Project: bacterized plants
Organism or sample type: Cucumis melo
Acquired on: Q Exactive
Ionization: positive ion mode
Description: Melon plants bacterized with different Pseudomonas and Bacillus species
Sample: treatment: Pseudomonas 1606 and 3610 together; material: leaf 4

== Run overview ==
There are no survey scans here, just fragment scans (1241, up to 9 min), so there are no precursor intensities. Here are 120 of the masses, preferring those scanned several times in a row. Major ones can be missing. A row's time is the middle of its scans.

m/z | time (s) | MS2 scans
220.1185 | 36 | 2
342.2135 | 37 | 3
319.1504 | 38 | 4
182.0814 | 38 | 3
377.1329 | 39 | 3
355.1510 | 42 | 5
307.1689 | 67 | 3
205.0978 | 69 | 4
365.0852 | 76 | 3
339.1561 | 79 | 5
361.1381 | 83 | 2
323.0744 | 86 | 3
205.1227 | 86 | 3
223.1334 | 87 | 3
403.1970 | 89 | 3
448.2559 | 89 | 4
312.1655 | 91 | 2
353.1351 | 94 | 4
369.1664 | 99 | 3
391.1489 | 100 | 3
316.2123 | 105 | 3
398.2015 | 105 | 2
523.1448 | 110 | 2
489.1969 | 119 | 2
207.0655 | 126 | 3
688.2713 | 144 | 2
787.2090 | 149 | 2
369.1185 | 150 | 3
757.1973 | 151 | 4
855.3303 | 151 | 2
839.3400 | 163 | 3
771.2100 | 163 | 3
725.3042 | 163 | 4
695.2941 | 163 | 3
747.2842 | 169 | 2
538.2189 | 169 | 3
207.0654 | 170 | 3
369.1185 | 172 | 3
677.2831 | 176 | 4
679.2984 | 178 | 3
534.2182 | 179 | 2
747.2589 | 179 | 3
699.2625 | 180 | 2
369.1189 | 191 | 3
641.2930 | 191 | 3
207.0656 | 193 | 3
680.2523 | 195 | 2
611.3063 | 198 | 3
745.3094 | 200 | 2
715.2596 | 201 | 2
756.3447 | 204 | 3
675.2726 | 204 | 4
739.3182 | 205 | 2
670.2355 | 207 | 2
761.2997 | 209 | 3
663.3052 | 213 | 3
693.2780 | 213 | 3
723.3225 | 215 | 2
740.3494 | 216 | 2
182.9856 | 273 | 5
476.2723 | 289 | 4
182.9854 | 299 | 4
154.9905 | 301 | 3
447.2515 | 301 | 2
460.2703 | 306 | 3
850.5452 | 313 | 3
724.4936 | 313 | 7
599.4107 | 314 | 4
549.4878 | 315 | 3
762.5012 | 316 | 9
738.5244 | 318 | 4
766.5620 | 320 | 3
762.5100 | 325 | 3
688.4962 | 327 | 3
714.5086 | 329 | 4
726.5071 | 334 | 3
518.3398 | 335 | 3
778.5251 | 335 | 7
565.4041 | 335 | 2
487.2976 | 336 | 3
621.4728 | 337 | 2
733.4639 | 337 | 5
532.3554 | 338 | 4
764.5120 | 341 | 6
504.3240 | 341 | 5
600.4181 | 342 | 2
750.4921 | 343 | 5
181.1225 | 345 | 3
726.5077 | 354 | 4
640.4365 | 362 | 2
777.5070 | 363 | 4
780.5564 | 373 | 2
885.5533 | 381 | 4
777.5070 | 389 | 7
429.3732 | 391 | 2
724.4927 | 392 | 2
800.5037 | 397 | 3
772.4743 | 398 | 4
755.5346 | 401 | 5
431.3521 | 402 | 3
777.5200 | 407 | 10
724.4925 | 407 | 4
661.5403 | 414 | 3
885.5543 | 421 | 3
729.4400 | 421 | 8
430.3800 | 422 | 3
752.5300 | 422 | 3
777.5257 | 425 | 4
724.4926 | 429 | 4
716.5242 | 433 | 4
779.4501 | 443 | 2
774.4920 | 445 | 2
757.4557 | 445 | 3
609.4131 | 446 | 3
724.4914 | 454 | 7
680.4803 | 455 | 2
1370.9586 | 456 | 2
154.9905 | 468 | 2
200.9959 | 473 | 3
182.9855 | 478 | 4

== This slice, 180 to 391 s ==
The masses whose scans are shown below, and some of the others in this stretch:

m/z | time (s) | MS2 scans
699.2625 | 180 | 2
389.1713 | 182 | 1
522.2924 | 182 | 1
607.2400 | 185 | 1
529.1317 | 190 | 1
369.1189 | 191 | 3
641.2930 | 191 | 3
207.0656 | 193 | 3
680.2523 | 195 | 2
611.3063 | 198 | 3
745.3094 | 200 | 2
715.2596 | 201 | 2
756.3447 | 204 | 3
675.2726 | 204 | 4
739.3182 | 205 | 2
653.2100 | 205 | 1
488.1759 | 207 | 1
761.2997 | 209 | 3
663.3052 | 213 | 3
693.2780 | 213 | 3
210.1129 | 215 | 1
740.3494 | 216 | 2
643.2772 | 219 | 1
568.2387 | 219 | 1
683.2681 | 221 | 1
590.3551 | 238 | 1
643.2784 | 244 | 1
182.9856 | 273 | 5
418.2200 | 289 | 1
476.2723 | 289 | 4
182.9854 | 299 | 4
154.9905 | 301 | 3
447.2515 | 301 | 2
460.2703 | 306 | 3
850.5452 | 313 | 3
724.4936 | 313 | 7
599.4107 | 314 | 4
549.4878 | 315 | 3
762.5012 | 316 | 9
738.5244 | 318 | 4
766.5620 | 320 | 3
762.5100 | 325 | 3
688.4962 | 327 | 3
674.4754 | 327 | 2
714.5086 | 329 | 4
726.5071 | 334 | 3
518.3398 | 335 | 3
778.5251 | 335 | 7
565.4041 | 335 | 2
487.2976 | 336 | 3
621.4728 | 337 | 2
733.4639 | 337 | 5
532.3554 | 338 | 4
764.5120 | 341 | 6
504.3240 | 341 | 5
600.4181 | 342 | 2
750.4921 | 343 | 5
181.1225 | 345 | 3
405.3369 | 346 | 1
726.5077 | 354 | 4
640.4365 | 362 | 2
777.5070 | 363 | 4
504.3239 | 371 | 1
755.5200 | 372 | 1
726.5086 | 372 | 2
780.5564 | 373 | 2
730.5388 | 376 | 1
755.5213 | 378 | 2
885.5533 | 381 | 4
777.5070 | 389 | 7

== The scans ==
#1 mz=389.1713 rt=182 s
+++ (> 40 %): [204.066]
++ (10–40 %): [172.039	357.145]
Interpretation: C20H25N2O6+; most likely C20H24N2O6 as [M+H]+. No structure assigned.
Annotated peaks: 357.145 C19H21N2O5+ loss of CH4O; 204.066 C11H10NO3+ loss of C9H15NO3; 172.039 C10H6NO2+

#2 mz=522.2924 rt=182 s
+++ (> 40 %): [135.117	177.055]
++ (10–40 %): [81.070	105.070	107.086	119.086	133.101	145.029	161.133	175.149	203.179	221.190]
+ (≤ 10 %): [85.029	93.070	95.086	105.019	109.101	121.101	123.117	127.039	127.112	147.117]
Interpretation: C24H44NO11+; most likely C24H40O11 as [M+NH4]+. No structure assigned.
Annotated peaks: 221.190 C15H25O+; 203.179 C15H23+; 177.055 C10H9O3+; 175.149 C13H19+; 161.133 C12H17+; 147.117 C11H15+; 145.029 C9H5O2+; 135.117 C10H15+; 133.101 C10H13+; 127.112 C8H15O+; 127.039 C6H7O3+; 123.117 C9H15+; 121.101 C9H13+; 119.086 C9H11+; 109.101 C8H13+; 107.086 C8H11+; 105.070 C8H9+; 105.019 C3H5O4+; 95.086 C7H11+; 93.070 C7H9+; 85.029 C4H5O2+; 81.070 C6H9+

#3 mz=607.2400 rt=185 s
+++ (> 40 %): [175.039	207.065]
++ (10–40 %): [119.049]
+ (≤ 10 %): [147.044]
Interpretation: Composition C30H39O13+; not identified further.
Annotated peaks: 207.065 C11H11O4+; 175.039 C10H7O3+; 147.044 C9H7O2+; 119.049 C8H7O+

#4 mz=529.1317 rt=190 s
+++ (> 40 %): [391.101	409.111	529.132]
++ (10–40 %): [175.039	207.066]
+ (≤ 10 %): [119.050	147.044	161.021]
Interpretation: C24H26NaO12+; most likely C24H26O12 as [M+Na]+. No structure assigned. Likely class: Cinnamic acids and derivatives.
Annotated peaks: 529.132 C24H26NaO12+ (precursor); 409.111 C17H22NaO10+ loss of C7H4O2; 391.101 C17H20NaO9+ loss of C7H6O3; 207.066 C11H11O4+; 175.039 C10H7O3+; 161.021 C7H6NaO3+; 147.044 C9H7O2+; 119.050 C8H7O+

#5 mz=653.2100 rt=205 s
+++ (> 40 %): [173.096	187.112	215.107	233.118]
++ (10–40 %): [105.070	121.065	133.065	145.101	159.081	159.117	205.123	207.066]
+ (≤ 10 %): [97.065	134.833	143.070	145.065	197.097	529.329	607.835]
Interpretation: Formula candidates: C30H37O16+ 0.58. The first would be C30H36O16 as [M+H]+. Assuming C30H37O16+: assigned ions: 233.118 C14H17O3+, 215.107 C14H15O2+, 207.066 C11H11O4+, 205.123 C13H17O2+, 197.097 C14H13O+, 187.112 C13H15O+, 173.096 C12H13O+, 159.117 C12H15+, 159.081 C11H11O+, 145.101 C11H13+, 145.065 C10H9O+, 143.070 C7H11O3+, 133.065 C9H9O+, 121.065 C8H9O+, 105.070 C8H9+, 97.065 C6H9O+. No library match.

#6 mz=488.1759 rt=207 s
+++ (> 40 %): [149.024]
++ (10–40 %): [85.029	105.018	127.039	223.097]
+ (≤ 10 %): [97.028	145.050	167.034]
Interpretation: C21H30NO12+; most likely C21H26O12 as [M+NH4]+. No structure assigned. Likely class: Carboxylic acids and derivatives.
Chance of each structure for C21H26O12 [M+NH4]+: CCCCOC(=O)c1ccccc1C(=O)OC1OC(COC(=O)CC(=O)O)C(O)C(O)C1O (in silico), p=0.17; other, p=0.83
Annotated peaks: 223.097 C12H15O4+; 167.034 C8H7O4+; 149.024 C8H5O3+; 145.050 C6H9O4+; 127.039 C6H7O3+; 105.018 C3H5O4+; 97.028 C5H5O2+; 85.029 C4H5O2+

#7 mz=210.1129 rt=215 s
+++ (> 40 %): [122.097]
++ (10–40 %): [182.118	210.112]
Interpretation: C11H16NO3+; most likely C11H15NO3 as [M+H]+. No structure assigned.
Chance of each structure for C11H15NO3 [M+H]+: methyl 2-(3-formyl-2,5-dimethylpyrrol-1-yl)propanoate, COC(=O)C(C)n1c(C)cc(C=O)c1C, p=0.11; 2-(5-formyl-2,4-dimethyl-1H-pyrrol-3-yl)ethyl acetate, CC(=O)OCCc1c(C)[nH]c(C=O)c1C, p=0.03; other, p=0.86
Annotated peaks: 210.112 C11H16NO3+ (precursor); 182.118 C10H16NO2+ loss of CO; 122.097 C8H12N+ loss of C3H4O3

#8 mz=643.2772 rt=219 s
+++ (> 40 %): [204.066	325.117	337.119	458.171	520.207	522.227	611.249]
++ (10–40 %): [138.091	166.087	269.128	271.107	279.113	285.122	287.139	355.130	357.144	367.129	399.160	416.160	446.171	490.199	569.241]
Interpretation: C35H39N4O8+; most likely C35H38N4O8 as [M+H]+. No structure assigned. Likely class: Tetrapyrroles and derivatives.
Chance of each structure for C35H38N4O8 [M+H]+: Ep-PxB-6, C=CC1=C(C)C(=Cc2[nH]c(C3c4[nH]c(Cc5[nH]c(C=O)c(C)c5CCO)c(C)c4C(=O)C3C(=O)OC)c(CCC(=O)O)c2C)NC1=O, p=0.20; other, p=0.80
Annotated peaks: 611.249 C34H35N4O7+ loss of CH4O; 569.241 C32H33N4O6+ loss of C3H6O2; 520.207 C28H30N3O7+ loss of C7H9NO; 490.199 C27H28N3O6+ loss of C8H11NO2; 458.171 C26H24N3O5+ loss of C9H15NO3; 446.171 C25H24N3O5+ loss of C10H15NO3; 416.160 C24H22N3O4+; 399.160 C26H23O4+; 367.129 C20H19N2O5+; 357.144 C19H21N2O5+; 355.130 C19H19N2O5+; 337.119 C19H17N2O4+; 325.117 C15H19NO7+•; 287.139 C16H19N2O3+; 279.113 C17H15N2O2+; 269.128 C16H17N2O2+; 204.066 C11H10NO3+; 166.087 C9H12NO2+; 138.091 C8H12NO+

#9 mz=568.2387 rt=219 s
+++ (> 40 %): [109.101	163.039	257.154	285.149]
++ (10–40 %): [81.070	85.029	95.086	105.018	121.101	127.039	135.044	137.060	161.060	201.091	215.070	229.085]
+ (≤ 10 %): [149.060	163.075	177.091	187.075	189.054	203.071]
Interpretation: C27H38NO12+; most likely C27H34O12 as [M+NH4]+. No structure assigned.
Annotated peaks: 285.149 C18H21O3+; 257.154 C17H21O2+; 229.085 C14H13O3+; 215.070 C13H11O3+; 203.071 C12H11O3+; 201.091 C13H13O2+; 189.054 C11H9O3+; 187.075 C12H11O2+; 177.091 C11H13O2+; 163.075 C10H11O2+; 163.039 C9H7O3+; 161.060 C10H9O2+; 149.060 C9H9O2+; 137.060 C8H9O2+; 135.044 C8H7O2+; 127.039 C6H7O3+; 121.101 C9H13+; 109.101 C8H13+; 105.018 C3H5O4+; 95.086 C7H11+; 85.029 C4H5O2+; 81.070 C6H9+

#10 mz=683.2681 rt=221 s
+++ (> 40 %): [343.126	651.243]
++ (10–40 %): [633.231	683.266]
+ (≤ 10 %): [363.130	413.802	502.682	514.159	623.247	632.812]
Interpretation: C35H40N4NaO9+; most likely C35H40N4O9 as [M+Na]+. No structure assigned. Another ion of the same compound would help confirm this.
Annotated peaks: 683.266 C35H40N4NaO9+ (precursor); 651.243 C34H36N4NaO8+ loss of CH4O; 623.247 C33H36N4NaO7+ loss of C2H4O2; 514.159 C26H25N3NaO7+ loss of C9H15NO2; 363.130 C16H19N4O6+

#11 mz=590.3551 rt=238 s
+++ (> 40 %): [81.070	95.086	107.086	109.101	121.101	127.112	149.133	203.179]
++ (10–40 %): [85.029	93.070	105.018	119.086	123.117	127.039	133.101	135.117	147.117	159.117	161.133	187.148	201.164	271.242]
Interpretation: C29H52NO11+; most likely C29H48O11 as [M+NH4]+. No structure assigned.
Annotated peaks: 271.242 C20H31+; 203.179 C15H23+; 201.164 C15H21+; 187.148 C14H19+; 161.133 C12H17+; 159.117 C12H15+; 149.133 C11H17+; 147.117 C11H15+; 135.117 C10H15+; 133.101 C10H13+; 127.112 C8H15O+; 127.039 C6H7O3+; 123.117 C9H15+; 121.101 C9H13+; 119.086 C9H11+; 109.101 C8H13+; 107.086 C8H11+; 105.018 C3H5O4+; 95.086 C7H11+; 93.070 C7H9+; 85.029 C4H5O2+; 81.070 C6H9+

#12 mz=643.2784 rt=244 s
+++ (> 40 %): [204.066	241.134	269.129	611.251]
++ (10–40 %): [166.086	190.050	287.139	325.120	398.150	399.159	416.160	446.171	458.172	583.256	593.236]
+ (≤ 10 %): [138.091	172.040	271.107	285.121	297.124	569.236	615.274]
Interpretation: C35H39N4O8+; most likely C35H38N4O8 as [M+H]+. No structure assigned.
Annotated peaks: 611.251 C34H35N4O7+ loss of CH4O; 583.256 C33H35N4O6+ loss of C2H4O2; 458.172 C26H24N3O5+ loss of C9H15NO3; 446.171 C25H24N3O5+ loss of C10H15NO3; 416.160 C24H22N3O4+; 399.159 C26H23O4+; 398.150 C24H20N3O3+; 325.120 C18H17N2O4+; 297.124 C17H17N2O3+; 287.139 C16H19N2O3+; 271.107 C15H15N2O3+; 269.129 C16H17N2O2+; 241.134 C15H17N2O+; 204.066 C11H10NO3+; 190.050 C10H8NO3+; 172.040 C10H6NO2+; 166.086 C9H12NO2+; 138.091 C8H12NO+

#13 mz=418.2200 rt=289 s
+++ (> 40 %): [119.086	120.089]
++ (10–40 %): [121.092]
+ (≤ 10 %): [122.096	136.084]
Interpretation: By mass alone: 119.086 C9H11+. Formula candidates: C19H36N3O3S2+ 0.09. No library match.

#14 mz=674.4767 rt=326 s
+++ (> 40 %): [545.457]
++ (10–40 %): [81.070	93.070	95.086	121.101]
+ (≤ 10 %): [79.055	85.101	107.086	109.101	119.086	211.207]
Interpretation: Composition C36H69NO8P+; not identified further.
Annotated peaks: 545.457 C35H61O4+; 211.207 C14H27O+; 121.101 C9H13+; 119.086 C9H11+; 109.101 C8H13+; 107.086 C8H11+; 95.086 C7H11+; 93.070 C7H9+; 85.101 C6H13+; 81.070 C6H9+; 79.055 C6H7+

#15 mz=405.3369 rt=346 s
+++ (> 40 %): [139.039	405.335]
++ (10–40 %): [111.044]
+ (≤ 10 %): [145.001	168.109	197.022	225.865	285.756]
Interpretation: Tentative composition C26H45O3+.
Chance of each structure for C26H44O3 [M+H]+: CC(=CCc1ccc(O)c(O)c1O)CCCC(C)CCCC(C)CCCC(C)C, p=0.22; CC(C)CCCC(C)CCCC(C)CCCC1(C)CCc2c(O)cc(O)cc2O1, p=0.09; 2-(3,7,11,15-tetramethylhexadec-2-enyl)benzene-1,3,5-triol, CC(=CCc1c(O)cc(O)cc1O)CCCC(C)CCCC(C)CCCC(C)C, p=0.09; CC(C)CCCC(C)CCCC(C)CCCC1(C)CCc2ccc(O)c(O)c2O1, p=0.08; other, p=0.52
Annotated peaks: 405.335 C26H45O3+ (precursor); 139.039 C7H7O3+; 111.044 C6H7O2+

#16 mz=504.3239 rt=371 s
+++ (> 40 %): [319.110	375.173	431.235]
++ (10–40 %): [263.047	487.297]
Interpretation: Tentatively CC(C)(C)c1cc2c(c(C(C)(C)C)c1)OP(=O)(O)Oc1c(cc(C(C)(C)C)cc1C(C)(C)C)C2 (C29H43O4P, [M+NH4]+).
Chance of each structure for C29H43O4P [M+NH4]+: CC(C)(C)c1cc2c(c(C(C)(C)C)c1)OP(=O)(O)Oc1c(cc(C(C)(C)C)cc1C(C)(C)C)C2, p=0.63; other, p=0.37
Annotated peaks: 487.297 C29H44O4P+ loss of NH3; 431.235 C25H36O4P+ loss of C4H11N; 375.173 C21H28O4P+ loss of C8H19N; 319.110 C17H20O4P+ loss of C12H27N; 263.047 C13H12O4P+

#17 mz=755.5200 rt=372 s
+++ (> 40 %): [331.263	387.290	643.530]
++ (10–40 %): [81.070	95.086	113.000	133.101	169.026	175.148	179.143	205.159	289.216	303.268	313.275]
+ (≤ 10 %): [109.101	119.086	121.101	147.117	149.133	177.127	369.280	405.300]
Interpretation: By mass alone: 149.133 C11H17+, 147.117 C11H15+, 133.101 C10H13+, 121.101 C9H13+, 119.086 C9H11+, 109.101 C8H13+, 95.086 C7H11+, 81.070 C6H9+. Formula candidates: C42H76O9P+ 0.12. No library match.

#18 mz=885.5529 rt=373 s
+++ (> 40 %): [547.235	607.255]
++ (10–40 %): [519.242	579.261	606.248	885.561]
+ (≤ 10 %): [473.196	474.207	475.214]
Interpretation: [M+H]+ of C55H72N4O6; a weak lead is Pheophytin-b, C=Cc1c(C)c2cc3nc(c4c5[nH]c(cc6nc(cc1[nH]2)C(C=O)=C6CC)c(C)c5C(=O)C4C(=O)OC)C(CCC(=O)OCC=C(C)CCCC(C)CCCC(C)CCCC(C)C)C3C or something close to it. Likely class: Tetrapyrroles and derivatives.
Annotated peaks: 885.561 C55H73N4O6+ (precursor); 607.255 C35H35N4O6+; 606.248 C35H34N4O6+•; 579.261 C34H35N4O5+; 547.235 C33H31N4O4+; 519.242 C34H33NO4+•; 474.207 C32H28NO3+; 473.196 C29H29O6+

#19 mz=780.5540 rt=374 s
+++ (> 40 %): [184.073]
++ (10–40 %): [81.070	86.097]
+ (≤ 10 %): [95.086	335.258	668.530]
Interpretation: Tentative composition C42H80NNaO8P+. Likely class: Glycerophospholipids. Another ion of the same compound would help confirm this.
Annotated peaks: 335.258 C21H35O3+; 95.086 C7H11+; 86.097 C5H12N+; 81.070 C6H9+

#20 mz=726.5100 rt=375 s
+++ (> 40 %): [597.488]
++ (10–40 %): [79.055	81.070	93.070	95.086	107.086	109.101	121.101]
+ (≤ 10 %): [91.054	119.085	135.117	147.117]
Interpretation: [M+NH4]+ of C40H69O8P; a weak lead is CCC=CCC=CCC=CCCCCCCCC(=O)OC(COC(=O)CCCCCCCC=CCC=CCCCCC)COP(=O)(O)OC or something close to it. Likely class: Glycerophospholipids.
Annotated peaks: 147.117 C11H15+; 135.117 C10H15+; 121.101 C9H13+; 119.085 C9H11+; 109.101 C8H13+; 107.086 C8H11+; 95.086 C7H11+; 93.070 C7H9+; 91.054 C7H7+; 81.070 C6H9+; 79.055 C6H7+

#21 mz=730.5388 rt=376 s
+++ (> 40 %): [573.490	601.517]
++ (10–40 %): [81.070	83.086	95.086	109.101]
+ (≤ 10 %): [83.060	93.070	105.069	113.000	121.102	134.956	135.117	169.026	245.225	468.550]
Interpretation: Tentative composition C40H77NO8P+.
Annotated peaks: 573.490 C37H65O4+; 169.026 C4H10O5P+; 135.117 C10H15+; 121.102 C9H13+; 113.000 CH6O4P+; 109.101 C8H13+; 95.086 C7H11+; 93.070 C7H9+; 83.086 C6H11+; 81.070 C6H9+

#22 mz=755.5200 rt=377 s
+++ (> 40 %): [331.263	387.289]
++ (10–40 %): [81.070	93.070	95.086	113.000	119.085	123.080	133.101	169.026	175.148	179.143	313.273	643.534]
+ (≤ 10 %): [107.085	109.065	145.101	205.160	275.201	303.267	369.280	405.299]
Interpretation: By mass alone: 145.101 C11H13+, 133.101 C10H13+, 123.080 C8H11O+, 119.085 C9H11+, 109.065 C7H9O+, 107.085 C8H11+, 95.086 C7H11+, 93.070 C7H9+, 81.070 C6H9+. Formula: undetermined. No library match.

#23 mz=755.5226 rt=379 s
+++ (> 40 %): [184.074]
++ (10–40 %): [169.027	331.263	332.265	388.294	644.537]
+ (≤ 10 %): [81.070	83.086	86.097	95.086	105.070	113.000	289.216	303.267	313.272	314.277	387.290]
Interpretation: By mass alone: 95.086 C7H11+, 86.097 C5H12N+. Formula: undetermined. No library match.

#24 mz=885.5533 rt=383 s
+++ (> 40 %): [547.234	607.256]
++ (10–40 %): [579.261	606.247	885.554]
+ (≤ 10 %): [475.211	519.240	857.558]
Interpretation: [M+H]+ of C55H72N4O6; a weak lead is Pheophytin-b, C=Cc1c(C)c2cc3nc(c4c5[nH]c(cc6nc(cc1[nH]2)C(C=O)=C6CC)c(C)c5C(=O)C4C(=O)OC)C(CCC(=O)OCC=C(C)CCCC(C)CCCC(C)CCCC(C)C)C3C or something close to it.
Annotated peaks: 885.554 C55H73N4O6+ (precursor); 857.558 C54H73N4O5+ loss of CO; 607.256 C35H35N4O6+; 606.247 C35H34N4O6+•; 579.261 C34H35N4O5+; 547.234 C33H31N4O4+; 519.240 C32H31N4O3+; 475.211 C29H31O6+

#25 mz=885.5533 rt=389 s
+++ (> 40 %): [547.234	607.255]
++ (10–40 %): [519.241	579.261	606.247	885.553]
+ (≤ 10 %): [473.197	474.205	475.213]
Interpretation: [M+H]+ of C55H72N4O6; a weak lead is Pheophytin-b, C=Cc1c(C)c2cc3nc(c4c5[nH]c(cc6nc(cc1[nH]2)C(C=O)=C6CC)c(C)c5C(=O)C4C(=O)OC)C(CCC(=O)OCC=C(C)CCCC(C)CCCC(C)CCCC(C)C)C3C or something close to it. Likely class: Tetrapyrroles and derivatives.
Annotated peaks: 885.553 C55H73N4O6+ (precursor); 607.255 C35H35N4O6+; 606.247 C35H34N4O6+•; 579.261 C34H35N4O5+; 547.234 C33H31N4O4+

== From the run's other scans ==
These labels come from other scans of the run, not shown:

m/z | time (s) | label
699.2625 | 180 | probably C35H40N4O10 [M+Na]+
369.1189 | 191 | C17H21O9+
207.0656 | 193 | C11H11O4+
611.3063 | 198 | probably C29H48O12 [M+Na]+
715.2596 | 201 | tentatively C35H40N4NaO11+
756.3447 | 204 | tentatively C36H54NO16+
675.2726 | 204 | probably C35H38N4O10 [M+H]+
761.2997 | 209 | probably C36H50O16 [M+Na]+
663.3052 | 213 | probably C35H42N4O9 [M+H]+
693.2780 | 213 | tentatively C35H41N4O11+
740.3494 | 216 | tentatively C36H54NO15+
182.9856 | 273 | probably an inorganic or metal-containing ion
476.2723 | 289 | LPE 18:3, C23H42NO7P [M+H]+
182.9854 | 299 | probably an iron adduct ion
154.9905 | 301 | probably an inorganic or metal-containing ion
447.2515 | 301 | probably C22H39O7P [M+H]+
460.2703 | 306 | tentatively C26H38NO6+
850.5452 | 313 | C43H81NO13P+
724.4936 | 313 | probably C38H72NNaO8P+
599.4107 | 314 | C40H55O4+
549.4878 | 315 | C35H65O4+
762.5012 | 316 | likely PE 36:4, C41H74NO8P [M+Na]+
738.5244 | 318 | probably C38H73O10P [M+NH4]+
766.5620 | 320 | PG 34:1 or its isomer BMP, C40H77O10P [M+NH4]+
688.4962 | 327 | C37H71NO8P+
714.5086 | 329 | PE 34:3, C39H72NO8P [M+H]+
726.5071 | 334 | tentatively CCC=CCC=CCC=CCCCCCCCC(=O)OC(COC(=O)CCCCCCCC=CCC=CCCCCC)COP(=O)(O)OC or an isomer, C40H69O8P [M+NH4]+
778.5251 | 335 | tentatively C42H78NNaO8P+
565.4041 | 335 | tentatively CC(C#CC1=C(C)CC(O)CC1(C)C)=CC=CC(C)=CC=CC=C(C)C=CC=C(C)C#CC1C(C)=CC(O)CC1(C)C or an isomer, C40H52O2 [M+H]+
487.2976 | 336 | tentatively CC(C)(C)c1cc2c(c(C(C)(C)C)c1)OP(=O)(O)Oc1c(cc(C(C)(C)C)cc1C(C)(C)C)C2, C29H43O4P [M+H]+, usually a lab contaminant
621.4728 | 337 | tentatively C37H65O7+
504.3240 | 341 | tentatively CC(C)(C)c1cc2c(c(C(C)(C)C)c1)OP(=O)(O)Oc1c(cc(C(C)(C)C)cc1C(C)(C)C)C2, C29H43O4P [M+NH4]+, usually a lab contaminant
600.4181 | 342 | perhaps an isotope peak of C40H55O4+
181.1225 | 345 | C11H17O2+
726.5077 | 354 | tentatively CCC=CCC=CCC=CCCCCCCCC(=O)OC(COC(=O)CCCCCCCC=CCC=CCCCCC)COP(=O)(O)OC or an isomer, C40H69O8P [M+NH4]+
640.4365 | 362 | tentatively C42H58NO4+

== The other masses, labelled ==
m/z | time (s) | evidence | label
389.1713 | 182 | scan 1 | probably C20H24N2O6 [M+H]+
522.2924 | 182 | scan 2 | probably C24H40O11 [M+NH4]+
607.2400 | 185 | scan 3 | C30H39O13+
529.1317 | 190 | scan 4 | probably C24H26O12 [M+Na]+
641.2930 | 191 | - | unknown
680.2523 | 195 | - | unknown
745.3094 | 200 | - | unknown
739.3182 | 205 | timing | probably [M+H]+ of the molecule that gives 761.2997 (C36H50O16)
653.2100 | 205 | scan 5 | unknown
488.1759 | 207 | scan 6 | probably C21H26O12 [M+NH4]+
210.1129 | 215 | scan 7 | probably C11H15NO3 [M+H]+
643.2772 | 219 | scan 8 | probably C35H38N4O8 [M+H]+
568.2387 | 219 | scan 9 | probably C27H34O12 [M+NH4]+
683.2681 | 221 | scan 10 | probably C35H40N4O9 [M+Na]+
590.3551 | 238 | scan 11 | probably C29H48O11 [M+NH4]+
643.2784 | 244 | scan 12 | probably C35H38N4O8 [M+H]+
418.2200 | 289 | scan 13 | unknown
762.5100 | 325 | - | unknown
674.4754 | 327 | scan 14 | C36H69NO8P+
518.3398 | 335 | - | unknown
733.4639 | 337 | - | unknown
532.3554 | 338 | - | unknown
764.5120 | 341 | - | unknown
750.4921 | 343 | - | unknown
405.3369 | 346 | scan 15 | tentatively C26H45O3+
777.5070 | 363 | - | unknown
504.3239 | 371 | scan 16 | tentatively CC(C)(C)c1cc2c(c(C(C)(C)C)c1)OP(=O)(O)Oc1c(cc(C(C)(C)C)cc1C(C)(C)C)C2, C29H43O4P [M+NH4]+, usually a lab contaminant
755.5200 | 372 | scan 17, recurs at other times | unknown (perhaps background, or a peak's tail)
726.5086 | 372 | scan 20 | tentatively CCC=CCC=CCC=CCCCCCCCC(=O)OC(COC(=O)CCCCCCCC=CCC=CCCCCC)COP(=O)(O)OC or an isomer, C40H69O8P [M+NH4]+
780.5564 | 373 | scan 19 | tentatively C42H80NNaO8P+
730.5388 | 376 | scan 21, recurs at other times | tentatively C40H77NO8P+ (perhaps background, or a peak's tail)
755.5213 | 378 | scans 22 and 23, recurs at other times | unknown (perhaps background, or a peak's tail)
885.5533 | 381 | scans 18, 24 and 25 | tentatively Pheophytin-b or an isomer, C55H72N4O6 [M+H]+
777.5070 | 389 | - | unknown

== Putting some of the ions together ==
- At 209 s, 2 masses probably come from one molecule, C36H50O16: 761.2997 [M+Na]+ and 739.3182 [M+H]+.